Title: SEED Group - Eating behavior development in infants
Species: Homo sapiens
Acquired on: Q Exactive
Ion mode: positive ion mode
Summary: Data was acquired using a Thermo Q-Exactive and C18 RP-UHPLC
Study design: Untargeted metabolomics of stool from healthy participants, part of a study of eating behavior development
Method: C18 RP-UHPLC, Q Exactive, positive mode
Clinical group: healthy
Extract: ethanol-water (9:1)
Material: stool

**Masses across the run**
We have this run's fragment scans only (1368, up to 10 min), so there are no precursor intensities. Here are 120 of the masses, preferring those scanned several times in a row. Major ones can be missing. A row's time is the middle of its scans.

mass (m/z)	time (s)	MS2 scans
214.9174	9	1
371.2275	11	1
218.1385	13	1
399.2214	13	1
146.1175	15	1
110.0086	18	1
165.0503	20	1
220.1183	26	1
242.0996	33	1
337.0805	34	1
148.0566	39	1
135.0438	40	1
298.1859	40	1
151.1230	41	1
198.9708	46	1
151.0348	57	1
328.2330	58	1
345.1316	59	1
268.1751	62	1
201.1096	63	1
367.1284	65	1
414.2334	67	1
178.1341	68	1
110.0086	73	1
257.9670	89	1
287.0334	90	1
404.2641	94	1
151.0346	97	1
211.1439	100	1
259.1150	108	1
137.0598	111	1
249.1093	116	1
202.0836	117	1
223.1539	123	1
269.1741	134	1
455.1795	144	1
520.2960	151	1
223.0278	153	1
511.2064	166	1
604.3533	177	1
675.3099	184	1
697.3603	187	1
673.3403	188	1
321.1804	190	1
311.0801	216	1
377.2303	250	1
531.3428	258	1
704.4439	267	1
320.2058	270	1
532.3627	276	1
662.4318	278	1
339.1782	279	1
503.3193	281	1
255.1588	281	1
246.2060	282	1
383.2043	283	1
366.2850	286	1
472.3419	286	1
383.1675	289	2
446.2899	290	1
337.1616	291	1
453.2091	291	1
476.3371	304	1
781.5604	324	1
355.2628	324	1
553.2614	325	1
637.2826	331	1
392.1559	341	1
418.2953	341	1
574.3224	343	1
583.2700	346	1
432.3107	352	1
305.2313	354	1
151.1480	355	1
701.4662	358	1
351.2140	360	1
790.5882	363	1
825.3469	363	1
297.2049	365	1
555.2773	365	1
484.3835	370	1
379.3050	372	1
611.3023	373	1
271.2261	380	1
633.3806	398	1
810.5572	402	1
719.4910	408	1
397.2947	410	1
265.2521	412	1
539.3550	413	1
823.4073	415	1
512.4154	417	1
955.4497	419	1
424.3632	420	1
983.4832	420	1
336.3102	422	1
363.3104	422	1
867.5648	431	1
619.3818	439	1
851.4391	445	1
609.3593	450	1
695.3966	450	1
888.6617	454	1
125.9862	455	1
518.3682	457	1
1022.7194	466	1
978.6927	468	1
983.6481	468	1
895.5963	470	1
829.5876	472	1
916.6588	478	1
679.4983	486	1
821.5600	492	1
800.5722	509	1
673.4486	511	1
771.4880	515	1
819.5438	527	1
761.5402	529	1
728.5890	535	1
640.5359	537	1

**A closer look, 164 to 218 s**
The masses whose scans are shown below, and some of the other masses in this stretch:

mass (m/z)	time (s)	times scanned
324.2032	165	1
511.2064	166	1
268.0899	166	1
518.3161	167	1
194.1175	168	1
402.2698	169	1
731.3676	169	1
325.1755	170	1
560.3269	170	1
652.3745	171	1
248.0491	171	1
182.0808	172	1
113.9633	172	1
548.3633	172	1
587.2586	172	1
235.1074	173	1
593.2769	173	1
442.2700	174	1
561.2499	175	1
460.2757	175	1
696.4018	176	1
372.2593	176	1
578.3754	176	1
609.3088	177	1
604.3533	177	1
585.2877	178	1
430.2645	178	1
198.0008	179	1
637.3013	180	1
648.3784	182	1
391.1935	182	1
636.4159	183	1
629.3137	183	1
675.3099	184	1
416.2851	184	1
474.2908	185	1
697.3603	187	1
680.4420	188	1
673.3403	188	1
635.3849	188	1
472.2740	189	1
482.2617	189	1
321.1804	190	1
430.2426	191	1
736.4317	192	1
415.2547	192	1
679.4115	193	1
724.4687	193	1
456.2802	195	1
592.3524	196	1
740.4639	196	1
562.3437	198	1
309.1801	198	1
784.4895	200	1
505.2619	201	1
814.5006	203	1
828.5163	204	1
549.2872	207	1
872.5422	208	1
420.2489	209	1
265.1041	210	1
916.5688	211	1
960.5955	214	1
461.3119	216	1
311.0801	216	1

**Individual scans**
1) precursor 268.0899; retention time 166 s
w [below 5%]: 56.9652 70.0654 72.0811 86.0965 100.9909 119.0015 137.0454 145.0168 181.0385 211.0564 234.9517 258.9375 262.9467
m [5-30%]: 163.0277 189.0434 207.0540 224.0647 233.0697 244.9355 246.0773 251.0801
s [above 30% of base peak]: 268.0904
Small ions: 86.0965 C5H12N+, 72.0811 C4H10N+, 70.0654 C4H8N+.

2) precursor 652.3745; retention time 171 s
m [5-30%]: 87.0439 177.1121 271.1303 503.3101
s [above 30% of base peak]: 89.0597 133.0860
Likely formula C27H54O16 ([M+NH4]+, ion C27H58NO16+). (p = 0.95). Class: Organooxygen compounds.
Peaks:
- 503.3101 C25H45NO9+•
- 177.1121 C8H17O4+
- 89.0597 C4H9O2+
- 87.0439 C4H7O2+
Possible structures for C27H54O16 [M+NH4]+ (probability):
- OCCOCCOCCOCCOCCOCCOCCOCCOCCOCCOCCOC1OCC(O)C(O)C1O (in silico) 0.13
- OCCOCCOCCOCCOCCOCCOCCOCCOCCOCCOCCOC1OC(CO)C(O)C1O (in silico) 0.03
- COC(=O)C(O)C(O)COCCOCCOCCOCCOCCOCCOCCOCCOCCOCCOCCO (in silico) 0.03
- none of these 0.81

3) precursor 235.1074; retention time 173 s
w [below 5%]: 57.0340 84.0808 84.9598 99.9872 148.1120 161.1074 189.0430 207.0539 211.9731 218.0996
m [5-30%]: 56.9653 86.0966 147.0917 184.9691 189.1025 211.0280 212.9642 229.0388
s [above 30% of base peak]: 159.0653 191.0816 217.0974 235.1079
Likely formula C12H14N2O3 ([M+H]+, ion C12H15N2O3+). (p = 0.91).
Peaks:
- 235.1079 precursor
- 217.0974 C12H13N2O2+ loss of H2O
- 191.0816 C10H11N2O2+ loss of C2H4O
- 189.1025 C11H13N2O+ loss of CH2O2
- 161.1074 C10H13N2+ loss of C2H2O3
- 148.1120 C10H14N+ loss of C2HNO3
- 147.0917 C9H11N2+ loss of C3H4O3
- 84.0808 C5H10N+ loss of C7H5NO3
- 57.0340 C3H5O+ loss of C9H10N2O2
Possible structures for C12H14N2O3 [M+H]+ (probability):
- 4-(2-hydroxyethyl)-6,7-dimethyl-1H-quinoxaline-2,3-dione, Cc1cc2[nH]c(=O)c(=O)n(CCO)c2cc1C 0.32
- none of these 0.68

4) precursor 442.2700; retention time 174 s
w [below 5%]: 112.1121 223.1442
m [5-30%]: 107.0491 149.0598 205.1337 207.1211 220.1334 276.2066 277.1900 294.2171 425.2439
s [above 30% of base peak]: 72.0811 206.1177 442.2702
Likely formula C25H35N3O4 ([M+H]+, ion C25H36N3O4+). (p = 0.97). Class: Phenols.
Peaks:
- 442.2702 precursor
- 425.2439 C25H33N2O4+ loss of NH3
- 294.2171 C16H28N3O2+ loss of C9H8O2
- 277.1900 C16H25N2O2+ loss of C9H11NO2
- 276.2066 C16H26N3O+ loss of C9H10O3
- 220.1334 C13H18NO2+
- 206.1177 C12H16NO2+
- 205.1337 C12H17N2O+
- 149.0598 C9H9O2+
- 112.1121 C7H14N+
- 107.0491 C7H7O+
- 72.0811 C4H10N+
Possible structures for C25H35N3O4 [M+H]+ (probability):
- NCCCCN(CCCNC(=O)CCc1ccc(O)cc1)C(=O)CCc1ccc(O)cc1 (in silico) 0.17
- O=C(CCc1ccc(O)cc1)NCCCCNCCCNC(=O)CCc1ccc(O)cc1 (in silico) 0.03
- none of these 0.80

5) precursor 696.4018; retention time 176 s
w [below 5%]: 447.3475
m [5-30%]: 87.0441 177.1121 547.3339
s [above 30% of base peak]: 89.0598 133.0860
Likely formula C29H58O17 ([M+NH4]+, ion C29H62NO17+). (p = 0.96). Class: Organooxygen compounds.
Peaks:
- 547.3339 C24H51O13+ loss of C5H11NO4
- 177.1121 C8H17O4+
- 89.0598 C4H9O2+
- 87.0441 C4H7O2+
Possible structures for C29H58O17 [M+NH4]+ (probability):
- OCCOCCOCCOCCOCCOCCOCCOCCOCCOCCOCCOCCOC1OCC(O)C(O)C1O (in silico) 0.14
- OCCOCCOCCOCCOCCOCCOCCOCCOCCOCCOCCOCCOC1OC(CO)C(O)C1O (in silico) 0.04
- none of these 0.82

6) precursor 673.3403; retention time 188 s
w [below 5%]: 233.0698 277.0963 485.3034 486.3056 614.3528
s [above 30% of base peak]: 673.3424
Ion formula C28H58KO15+; adduct and structure open. This ion alone may not settle the call.

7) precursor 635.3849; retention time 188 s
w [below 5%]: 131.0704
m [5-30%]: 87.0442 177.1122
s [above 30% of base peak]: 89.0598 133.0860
[M+H]+ of C28H58O15, probably HO-PEG14-OH, OCCOCCOCCOCCOCCOCCOCCOCCOCCOCCOCCOCCOCCOCCO. (p = 0.83).
Peaks:
- 177.1122 C8H17O4+ from *CCOCCOCCOCCO
- 89.0598 C4H9O2+ from *CCOCCO
- 87.0442 C4H7O2+
Possible structures for C28H58O15 [M+H]+ (probability):
- HO-PEG14-OH, OCCOCCOCCOCCOCCOCCOCCOCCOCCOCCOCCOCCOCCOCCO 0.83
- none of these 0.17

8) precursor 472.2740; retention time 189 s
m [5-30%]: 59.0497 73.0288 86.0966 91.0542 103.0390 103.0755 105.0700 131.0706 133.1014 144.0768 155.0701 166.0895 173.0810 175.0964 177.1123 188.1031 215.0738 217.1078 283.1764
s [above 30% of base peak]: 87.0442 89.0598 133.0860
Likely formula C20H38O11 ([M+NH4]+, ion C20H42NO11+). (p = 0.80).
Peaks:
- 283.1764 C12H27O7+ loss of C8H15NO4
- 217.1078 C10H17O5+
- 177.1123 C8H17O4+
- 175.0964 C8H15O4+
- 173.0810 C8H13O4+
- 155.0701 C8H11O3+
- 131.0706 C6H11O3+
- 105.0700 C8H9+
- 103.0755 C5H11O2+
- 103.0390 C4H7O3+
- 91.0542 C7H7+
- 89.0598 C4H9O2+
- 87.0442 C4H7O2+
- 73.0288 C3H5O2+
- 59.0497 C3H7O+
Possible structures for C20H38O11 [M+NH4]+ (probability):
- O=C1COCCOCCOCCOCCOCCOCCOCCOCCOCCO1 (in silico) 0.15
- C=COCCOCCOCCOCCOCCOCCOCCOCCOCC(=O)O 0.03
- none of these 0.82

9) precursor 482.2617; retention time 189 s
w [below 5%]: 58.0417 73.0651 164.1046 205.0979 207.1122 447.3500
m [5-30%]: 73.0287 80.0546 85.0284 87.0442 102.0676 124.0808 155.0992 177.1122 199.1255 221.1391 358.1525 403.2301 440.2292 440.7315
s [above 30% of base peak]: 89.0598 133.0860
Small ions: 89.0598 C4H9O2+, 87.0442 C4H7O2+, 85.0284 C4H5O2+, 73.0287 C3H5O2+. Often a marker: 89.0598 (polyethylene glycol unit); isomers are possible.

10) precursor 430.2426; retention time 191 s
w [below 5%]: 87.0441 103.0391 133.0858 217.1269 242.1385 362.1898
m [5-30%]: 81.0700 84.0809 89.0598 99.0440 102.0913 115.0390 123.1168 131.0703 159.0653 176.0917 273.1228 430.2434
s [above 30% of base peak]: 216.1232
[M+H]+ of C21H35NO8, probably COC(=O)CCC(=O)OCCN1C(C)(C)CC(OC(=O)CCC(=O)OC)CC1(C)C. (p = 0.77).
Peaks:
- 430.2434 precursor
- 242.1385 C12H20NO4+ loss of C9H16O4
- 216.1232 C10H18NO4+
- 176.0917 C7H14NO4+
- 159.0653 C7H11O4+ from *CCOC(=O)CCC(=O)OC
- 131.0703 C6H11O3+
- 123.1168 C9H15+
- 115.0390 C5H7O3+ from *C(=O)CCC(=O)OC
- 102.0913 C5H12NO+
- 99.0440 C5H7O2+
- 89.0598 C4H9O2+ from *CCC(=O)OC
- 87.0441 C4H7O2+ from *CCC(=O)OC
- 84.0809 C5H10N+ tetrahydropyridinium (piperidine type)
- 81.0700 C6H9+
Possible structures for C21H35NO8 [M+H]+ (probability):
- COC(=O)CCC(=O)OCCN1C(C)(C)CC(OC(=O)CCC(=O)OC)CC1(C)C 0.77
- none of these 0.23

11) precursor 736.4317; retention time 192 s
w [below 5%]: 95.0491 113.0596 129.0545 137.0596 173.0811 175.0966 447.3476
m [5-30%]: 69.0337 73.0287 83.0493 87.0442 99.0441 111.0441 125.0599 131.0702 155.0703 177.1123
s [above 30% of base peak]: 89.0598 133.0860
Likely formula C32H62O17 ([M+NH4]+, ion C32H66NO17+). (p = 0.88).
Peaks:
- 177.1123 C8H17O4+
- 173.0811 C8H13O4+
- 155.0703 C8H11O3+
- 131.0702 C6H11O3+
- 125.0599 C7H9O2+
- 111.0441 C6H7O2+
- 99.0441 C5H7O2+
- 89.0598 C4H9O2+
- 87.0442 C4H7O2+
- 83.0493 C5H7O+
- 73.0287 C3H5O2+
- 69.0337 C4H5O+
Possible structures for C32H62O17 [M+NH4]+ (probability):
- OCCOCCOCCOCCOCCOCCOCCOC1COC2C(OCCOCCOCCOCCOCCOCCO)COC12 (in silico) 0.12
- none of these 0.88

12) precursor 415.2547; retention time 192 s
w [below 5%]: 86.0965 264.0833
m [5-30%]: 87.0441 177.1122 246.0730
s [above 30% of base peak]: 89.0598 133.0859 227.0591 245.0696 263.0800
Ion formula probably C18H39O10+. Much of the strong signal is not assigned to this ion.

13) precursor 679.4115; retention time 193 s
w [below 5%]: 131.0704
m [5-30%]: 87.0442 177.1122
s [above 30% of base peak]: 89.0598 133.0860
[M+H]+ of C30H62O16, probably HO-PEG15-OH, OCCOCCOCCOCCOCCOCCOCCOCCOCCOCCOCCOCCOCCOCCOCCO. (p = 0.86). Class: Organooxygen compounds.
Peaks:
- 177.1122 C8H17O4+ from *CCOCCOCCOCCO
- 131.0704 C6H11O3+
- 89.0598 C4H9O2+ from *CCOCCO
- 87.0442 C4H7O2+
Possible structures for C30H62O16 [M+H]+ (probability):
- HO-PEG15-OH, OCCOCCOCCOCCOCCOCCOCCOCCOCCOCCOCCOCCOCCOCCOCCO 0.86
- none of these 0.14

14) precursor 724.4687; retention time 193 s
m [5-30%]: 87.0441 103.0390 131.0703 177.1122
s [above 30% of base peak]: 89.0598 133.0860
Ion formula probably C32H70NO16+. (p = 0.59).
Peaks:
- 177.1122 C8H17O4+
- 131.0703 C6H11O3+
- 103.0390 C4H7O3+
- 89.0598 C4H9O2+
- 87.0441 C4H7O2+
Possible structures for C32H66O16 [M+NH4]+ (probability):
- OCCOCCOCCOCCOCCOCCOCCOCCCCOCCOCCOCCOCCOCCOCCOCCO (in silico) 0.11
- CCOCCOCCOCCOCCOCCOCCOCCOCCOCCOCCOCCOCCOCCOCCOCCO 0.04
- none of these 0.85

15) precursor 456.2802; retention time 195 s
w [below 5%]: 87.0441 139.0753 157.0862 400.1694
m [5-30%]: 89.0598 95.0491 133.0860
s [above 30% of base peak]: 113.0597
[M+NH4]+ of C20H38O10; best candidate, uncertain: C=C(C)C(=O)OCCOCCOCCOCCOCCOCCOCCOCCO. (p = 0.64).
Peaks:
- 139.0753 C8H11O2+
- 113.0597 C6H9O2+
- 95.0491 C6H7O+
- 89.0598 C4H9O2+
Possible structures for C20H38O10 [M+NH4]+ (probability):
- C=C(C)C(=O)OCCOCCOCCOCCOCCOCCOCCOCCO 0.64
- C#COCCOCCOCCOCCOCCOCCOCCOCCOCCO 0.04
- none of these 0.32

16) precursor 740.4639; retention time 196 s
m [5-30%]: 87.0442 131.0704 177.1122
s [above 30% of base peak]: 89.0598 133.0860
[M+NH4]+ of C32H66O17, probably HO-PEG16-OH, OCCOCCOCCOCCOCCOCCOCCOCCOCCOCCOCCOCCOCCOCCOCCOCCO. (p = 0.84).
Peaks:
- 177.1122 C8H17O4+ from *CCOCCOCCOCCO
- 131.0704 C6H11O3+
- 89.0598 C4H9O2+ from *CCOCCO
- 87.0442 C4H7O2+
Possible structures for C32H66O17 [M+NH4]+ (probability):
- HO-PEG16-OH, OCCOCCOCCOCCOCCOCCOCCOCCOCCOCCOCCOCCOCCOCCOCCOCCO 0.84
- none of these 0.16

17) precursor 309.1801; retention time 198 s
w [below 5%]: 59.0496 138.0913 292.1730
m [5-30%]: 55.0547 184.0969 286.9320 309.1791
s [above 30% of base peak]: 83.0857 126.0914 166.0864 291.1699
Likely formula C16H24N2O4 ([M+H]+, ion C16H25N2O4+). (p = 0.73). Class: Carboxylic acids and derivatives. This scan alone may not settle the call.
Peaks:
- 309.1791 precursor
- 291.1699 C16H23N2O3+ loss of H2O
- 184.0969 C9H14NO3+ loss of C7H11NO
- 166.0864 C9H12NO2+ loss of C7H13NO2
- 138.0913 C8H12NO+ loss of C8H13NO3
- 126.0914 C7H12NO+ loss of C9H13NO3
- 83.0857 C6H11+
- 59.0496 C3H7O+
- 55.0547 C4H7+

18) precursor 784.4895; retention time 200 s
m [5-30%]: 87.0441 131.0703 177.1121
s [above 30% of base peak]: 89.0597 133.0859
[M+NH4]+ of C34H70O18, probably HO-PEG17-OH, OCCOCCOCCOCCOCCOCCOCCOCCOCCOCCOCCOCCOCCOCCOCCOCCOCCO. (p = 0.87). Class: Organooxygen compounds.
Peaks:
- 177.1121 C8H17O4+ from *CCOCCOCCOCCO
- 131.0703 C6H11O3+
- 89.0597 C4H9O2+ from *CCOCCO
- 87.0441 C4H7O2+
Possible structures for C34H70O18 [M+NH4]+ (probability):
- HO-PEG17-OH, OCCOCCOCCOCCOCCOCCOCCOCCOCCOCCOCCOCCOCCOCCOCCOCCOCCO 0.87
- none of these 0.13

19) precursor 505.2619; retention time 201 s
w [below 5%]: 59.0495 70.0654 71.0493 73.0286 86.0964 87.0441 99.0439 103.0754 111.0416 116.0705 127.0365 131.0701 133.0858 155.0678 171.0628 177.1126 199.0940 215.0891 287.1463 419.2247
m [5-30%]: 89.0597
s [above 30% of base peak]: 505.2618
Small ions: 116.0705 C5H10NO2+, 103.0754 C5H11O2+, 89.0597 C4H9O2+, 87.0441 C4H7O2+, 86.0964 C5H12N+, 73.0286 C3H5O2+, 71.0493 C4H7O+, 70.0654 C4H8N+, 59.0495 C3H7O+. Often a marker: 89.0597 (polyethylene glycol unit); isomers are possible.

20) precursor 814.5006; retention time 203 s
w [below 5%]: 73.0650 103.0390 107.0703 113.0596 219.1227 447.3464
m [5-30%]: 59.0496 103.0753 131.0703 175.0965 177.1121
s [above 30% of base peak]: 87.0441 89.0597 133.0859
Likely formula C35H72O19 ([M+NH4]+, ion C35H76NO19+). This scan alone may not settle the call. (p = 0.82).
Peaks:
- 177.1121 C8H17O4+
- 175.0965 C8H15O4+
- 131.0703 C6H11O3+
- 113.0596 C6H9O2+
- 103.0753 C5H11O2+
- 89.0597 C4H9O2+
- 87.0441 C4H7O2+
- 59.0496 C3H7O+
Possible structures for C35H72O19 [M+NH4]+ (probability):
- OCCOCCOCCOCCOCCOCCOCCOCCOCCOCCOCCOCCOCCOCCOCCOCCOCC(O)CO (in silico) 0.06
- OCCOCCOCCOCCOCC(COCCOCCOCCO)(COCCOCCOCCOCCO)COCCOCCOCCOCCO 0.04
- none of these 0.90

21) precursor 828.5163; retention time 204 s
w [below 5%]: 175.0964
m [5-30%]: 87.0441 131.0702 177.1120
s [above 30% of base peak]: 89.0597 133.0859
[M+NH4]+ of C36H74O19, probably OCCOCCOCCOCCOCCOCCOCCOCCOCCOCCOCCOCCOCCOCCOCCOCCOCCOCCO. (p = 0.70). Class: Organooxygen compounds.
Peaks:
- 177.1120 C8H17O4+ from *CCOCCOCCOCCO
- 131.0702 C6H11O3+
- 89.0597 C4H9O2+ from *CCOCCO
- 87.0441 C4H7O2+
Possible structures for C36H74O19 [M+NH4]+ (probability):
- OCCOCCOCCOCCOCCOCCOCCOCCOCCOCCOCCOCCOCCOCCOCCOCCOCCOCCO 0.70
- none of these 0.30

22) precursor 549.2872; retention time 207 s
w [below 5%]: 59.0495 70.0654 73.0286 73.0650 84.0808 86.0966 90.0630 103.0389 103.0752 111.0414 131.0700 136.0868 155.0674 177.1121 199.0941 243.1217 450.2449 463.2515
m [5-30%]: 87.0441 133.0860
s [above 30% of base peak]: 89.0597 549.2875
Ion formula probably C24H46NaO12+. This ion alone may not settle the call. (p = 0.67).
Peaks:
- 549.2875 precursor
- 243.1217 C12H19O5+
- 199.0941 C8H16NaO4+
- 177.1121 C8H17O4+
- 155.0674 C6H12NaO3+
- 131.0700 C6H11O3+
- 111.0414 C4H8NaO2+
- 103.0752 C5H11O2+
- 89.0597 C4H9O2+
- 87.0441 C4H7O2+
- 73.0286 C3H5O2+
- 59.0495 C3H7O+

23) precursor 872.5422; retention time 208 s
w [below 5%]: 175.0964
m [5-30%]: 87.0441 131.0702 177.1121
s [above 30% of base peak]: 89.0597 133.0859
[M+NH4]+ of C38H78O20, probably OCCOCCOCCOCCOCCOCCOCCOCCOCCOCCOCCOCCOCCOCCOCCOCCOCCOCCOCCO. (p = 0.73). Class: Organooxygen compounds.
Peaks:
- 177.1121 C8H17O4+ from *CCOCCOCCOCCO
- 131.0702 C6H11O3+
- 89.0597 C4H9O2+ from *CCOCCO
- 87.0441 C4H7O2+
Possible structures for C38H78O20 [M+NH4]+ (probability):
- OCCOCCOCCOCCOCCOCCOCCOCCOCCOCCOCCOCCOCCOCCOCCOCCOCCOCCOCCO 0.73
- none of these 0.27

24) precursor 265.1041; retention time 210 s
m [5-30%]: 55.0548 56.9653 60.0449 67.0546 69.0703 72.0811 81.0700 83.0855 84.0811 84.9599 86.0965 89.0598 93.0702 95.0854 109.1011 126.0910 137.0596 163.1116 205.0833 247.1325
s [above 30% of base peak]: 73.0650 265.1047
Losses from the precursor: C2H4O2 to 205.0833. Small ions: 109.1011 C8H13+, 95.0854 C7H11+, 93.0702 C7H9+, 89.0598 C4H9O2+, 83.0855 C6H11+, 81.0700 C6H9+, 73.0650 C4H9O+, 72.0811 C4H10N+, 69.0703 C5H9+, 67.0546 C5H7+, 60.0449 C2H6NO+, 55.0548 C4H7+. Often a marker: 89.0598 (polyethylene glycol unit); isomers are possible.

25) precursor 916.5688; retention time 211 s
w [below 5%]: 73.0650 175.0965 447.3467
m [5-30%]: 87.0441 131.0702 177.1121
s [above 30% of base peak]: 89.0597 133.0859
[M+NH4]+ of C40H82O21, probably OCCOCCOCCOCCOCCOCCOCCOCCOCCOCCOCCOCCOCCOCCOCCOCCOCCOCCOCCOCCO. (p = 0.77).
Peaks:
- 177.1121 C8H17O4+ from *CCOCCOCCOCCO
- 175.0965 C8H15O4+
- 131.0702 C6H11O3+
- 89.0597 C4H9O2+ from *CCOCCO
- 87.0441 C4H7O2+
Possible structures for C40H82O21 [M+NH4]+ (probability):
- OCCOCCOCCOCCOCCOCCOCCOCCOCCOCCOCCOCCOCCOCCOCCOCCOCCOCCOCCOCCO 0.77
- none of these 0.23

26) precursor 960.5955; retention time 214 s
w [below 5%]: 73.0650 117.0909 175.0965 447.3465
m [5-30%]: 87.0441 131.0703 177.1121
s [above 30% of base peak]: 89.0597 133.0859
[M+NH4]+ of C42H86O22, probably OCCOCCOCCOCCOCCOCCOCCOCCOCCOCCOCCOCCOCCOCCOCCOCCOCCOCCOCCOCCOCCO. (p = 0.77). Class: Organooxygen compounds.
Peaks:
- 177.1121 C8H17O4+ from *CCOCCOCCOCCO
- 131.0703 C6H11O3+
- 89.0597 C4H9O2+ from *CCOCCO
- 87.0441 C4H7O2+
Possible structures for C42H86O22 [M+NH4]+ (probability):
- OCCOCCOCCOCCOCCOCCOCCOCCOCCOCCOCCOCCOCCOCCOCCOCCOCCOCCOCCOCCOCCO 0.77
- none of these 0.23

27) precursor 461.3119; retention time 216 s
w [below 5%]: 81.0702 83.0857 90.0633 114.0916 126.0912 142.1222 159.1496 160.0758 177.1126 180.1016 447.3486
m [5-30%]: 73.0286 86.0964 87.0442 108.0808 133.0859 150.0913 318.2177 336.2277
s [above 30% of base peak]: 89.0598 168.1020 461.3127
Small ions: 159.1496 C8H19N2O+, 150.0913 C9H12NO+, 114.0916 C6H12NO+, 108.0808 C7H10N+, 89.0598 C4H9O2+, 87.0442 C4H7O2+, 86.0964 C5H12N+, 83.0857 C6H11+, 81.0702 C6H9+, 73.0286 C3H5O2+. Often a marker: 89.0598 (polyethylene glycol unit), 86.0964 (leucine or isoleucine immonium); isomers are possible.

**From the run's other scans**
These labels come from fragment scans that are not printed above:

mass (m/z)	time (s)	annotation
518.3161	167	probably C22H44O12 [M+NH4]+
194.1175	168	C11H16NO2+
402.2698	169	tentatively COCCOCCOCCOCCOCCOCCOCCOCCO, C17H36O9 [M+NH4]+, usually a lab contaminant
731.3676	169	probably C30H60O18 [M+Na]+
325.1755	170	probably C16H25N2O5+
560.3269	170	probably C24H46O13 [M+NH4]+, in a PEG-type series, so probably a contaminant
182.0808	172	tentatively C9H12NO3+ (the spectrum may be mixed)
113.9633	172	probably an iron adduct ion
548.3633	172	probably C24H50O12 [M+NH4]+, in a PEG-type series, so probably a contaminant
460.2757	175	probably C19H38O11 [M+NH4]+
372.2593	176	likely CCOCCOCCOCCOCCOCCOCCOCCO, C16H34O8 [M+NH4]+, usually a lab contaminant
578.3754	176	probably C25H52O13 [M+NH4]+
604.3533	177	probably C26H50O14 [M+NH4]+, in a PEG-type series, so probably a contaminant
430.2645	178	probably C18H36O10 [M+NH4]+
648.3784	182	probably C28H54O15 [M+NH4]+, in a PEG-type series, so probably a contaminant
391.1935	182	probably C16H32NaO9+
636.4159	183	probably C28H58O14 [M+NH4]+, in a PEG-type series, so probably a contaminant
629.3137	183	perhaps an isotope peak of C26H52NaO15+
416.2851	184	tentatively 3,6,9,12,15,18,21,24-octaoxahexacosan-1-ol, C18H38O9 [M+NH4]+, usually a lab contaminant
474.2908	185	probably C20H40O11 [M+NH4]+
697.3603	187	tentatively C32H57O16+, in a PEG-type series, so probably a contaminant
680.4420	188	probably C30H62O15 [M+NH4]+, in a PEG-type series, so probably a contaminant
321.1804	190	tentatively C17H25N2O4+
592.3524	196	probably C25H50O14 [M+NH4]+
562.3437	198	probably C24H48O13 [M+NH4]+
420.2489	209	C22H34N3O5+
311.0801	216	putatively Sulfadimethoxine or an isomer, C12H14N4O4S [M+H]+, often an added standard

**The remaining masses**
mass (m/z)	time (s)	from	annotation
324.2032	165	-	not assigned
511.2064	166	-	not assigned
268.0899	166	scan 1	not assigned
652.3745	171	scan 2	probably C27H54O16 [M+NH4]+
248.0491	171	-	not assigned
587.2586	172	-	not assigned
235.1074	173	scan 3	probably C12H14N2O3 [M+H]+
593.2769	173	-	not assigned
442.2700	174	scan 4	probably C25H35N3O4 [M+H]+
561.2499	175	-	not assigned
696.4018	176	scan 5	probably C29H58O17 [M+NH4]+
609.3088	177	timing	probably [M+Na]+ of the molecule that gives 604.3533 (C26H50O14), in a PEG-type series, so probably a contaminant
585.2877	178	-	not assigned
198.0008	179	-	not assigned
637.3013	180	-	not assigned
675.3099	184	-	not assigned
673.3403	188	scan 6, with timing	probably [M+K]+ of the molecule that gives 635.3849 (likely HO-PEG14-OH), usually a lab contaminant
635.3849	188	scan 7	likely HO-PEG14-OH, C28H58O15 [M+H]+, usually a lab contaminant
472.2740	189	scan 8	probably C20H38O11 [M+NH4]+
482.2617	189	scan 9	not assigned
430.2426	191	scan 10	likely COC(=O)CCC(=O)OCCN1C(C)(C)CC(OC(=O)CCC(=O)OC)CC1(C)C, C21H35NO8 [M+H]+, usually a lab contaminant
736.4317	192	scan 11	probably C32H62O17 [M+NH4]+, in a PEG-type series, so probably a contaminant
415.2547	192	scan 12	tentatively C18H39O10+ (the spectrum may be mixed)
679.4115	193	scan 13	likely HO-PEG15-OH, C30H62O16 [M+H]+, usually a lab contaminant
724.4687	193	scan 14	tentatively C32H70NO16+, in a PEG-type series, so probably a contaminant
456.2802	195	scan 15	tentatively C=C(C)C(=O)OCCOCCOCCOCCOCCOCCOCCOCCO, C20H38O10 [M+NH4]+, usually a lab contaminant
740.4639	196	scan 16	likely HO-PEG16-OH, C32H66O17 [M+NH4]+, usually a lab contaminant
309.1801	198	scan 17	probably C16H24N2O4 [M+H]+
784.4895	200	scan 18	likely HO-PEG17-OH, C34H70O18 [M+NH4]+, usually a lab contaminant
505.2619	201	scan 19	not assigned
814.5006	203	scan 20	probably C35H72O19 [M+NH4]+
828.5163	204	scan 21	likely OCCOCCOCCOCCOCCOCCOCCOCCOCCOCCOCCOCCOCCOCCOCCOCCOCCOCCO, C36H74O19 [M+NH4]+, usually a lab contaminant
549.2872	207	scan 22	tentatively C24H46NaO12+
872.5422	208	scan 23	likely OCCOCCOCCOCCOCCOCCOCCOCCOCCOCCOCCOCCOCCOCCOCCOCCOCCOCCOCCO, C38H78O20 [M+NH4]+, usually a lab contaminant
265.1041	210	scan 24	not assigned
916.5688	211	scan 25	likely OCCOCCOCCOCCOCCOCCOCCOCCOCCOCCOCCOCCOCCOCCOCCOCCOCCOCCOCCOCCO, C40H82O21 [M+NH4]+, usually a lab contaminant
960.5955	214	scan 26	likely OCCOCCOCCOCCOCCOCCOCCOCCOCCOCCOCCOCCOCCOCCOCCOCCOCCOCCOCCOCCOCCO, C42H86O22 [M+NH4]+, usually a lab contaminant
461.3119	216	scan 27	not assigned

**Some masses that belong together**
- At 177 s, 2 masses probably come from one molecule, C26H50O14, in a PEG-type series, so probably a contaminant: 604.3533 [M+NH4]+ and 609.3088 [M+Na]+.
- At 188 s, 2 masses probably come from one molecule, likely HO-PEG14-OH (C28H58O15), usually a lab contaminant: 635.3849 [M+H]+ and 673.3403 [M+K]+.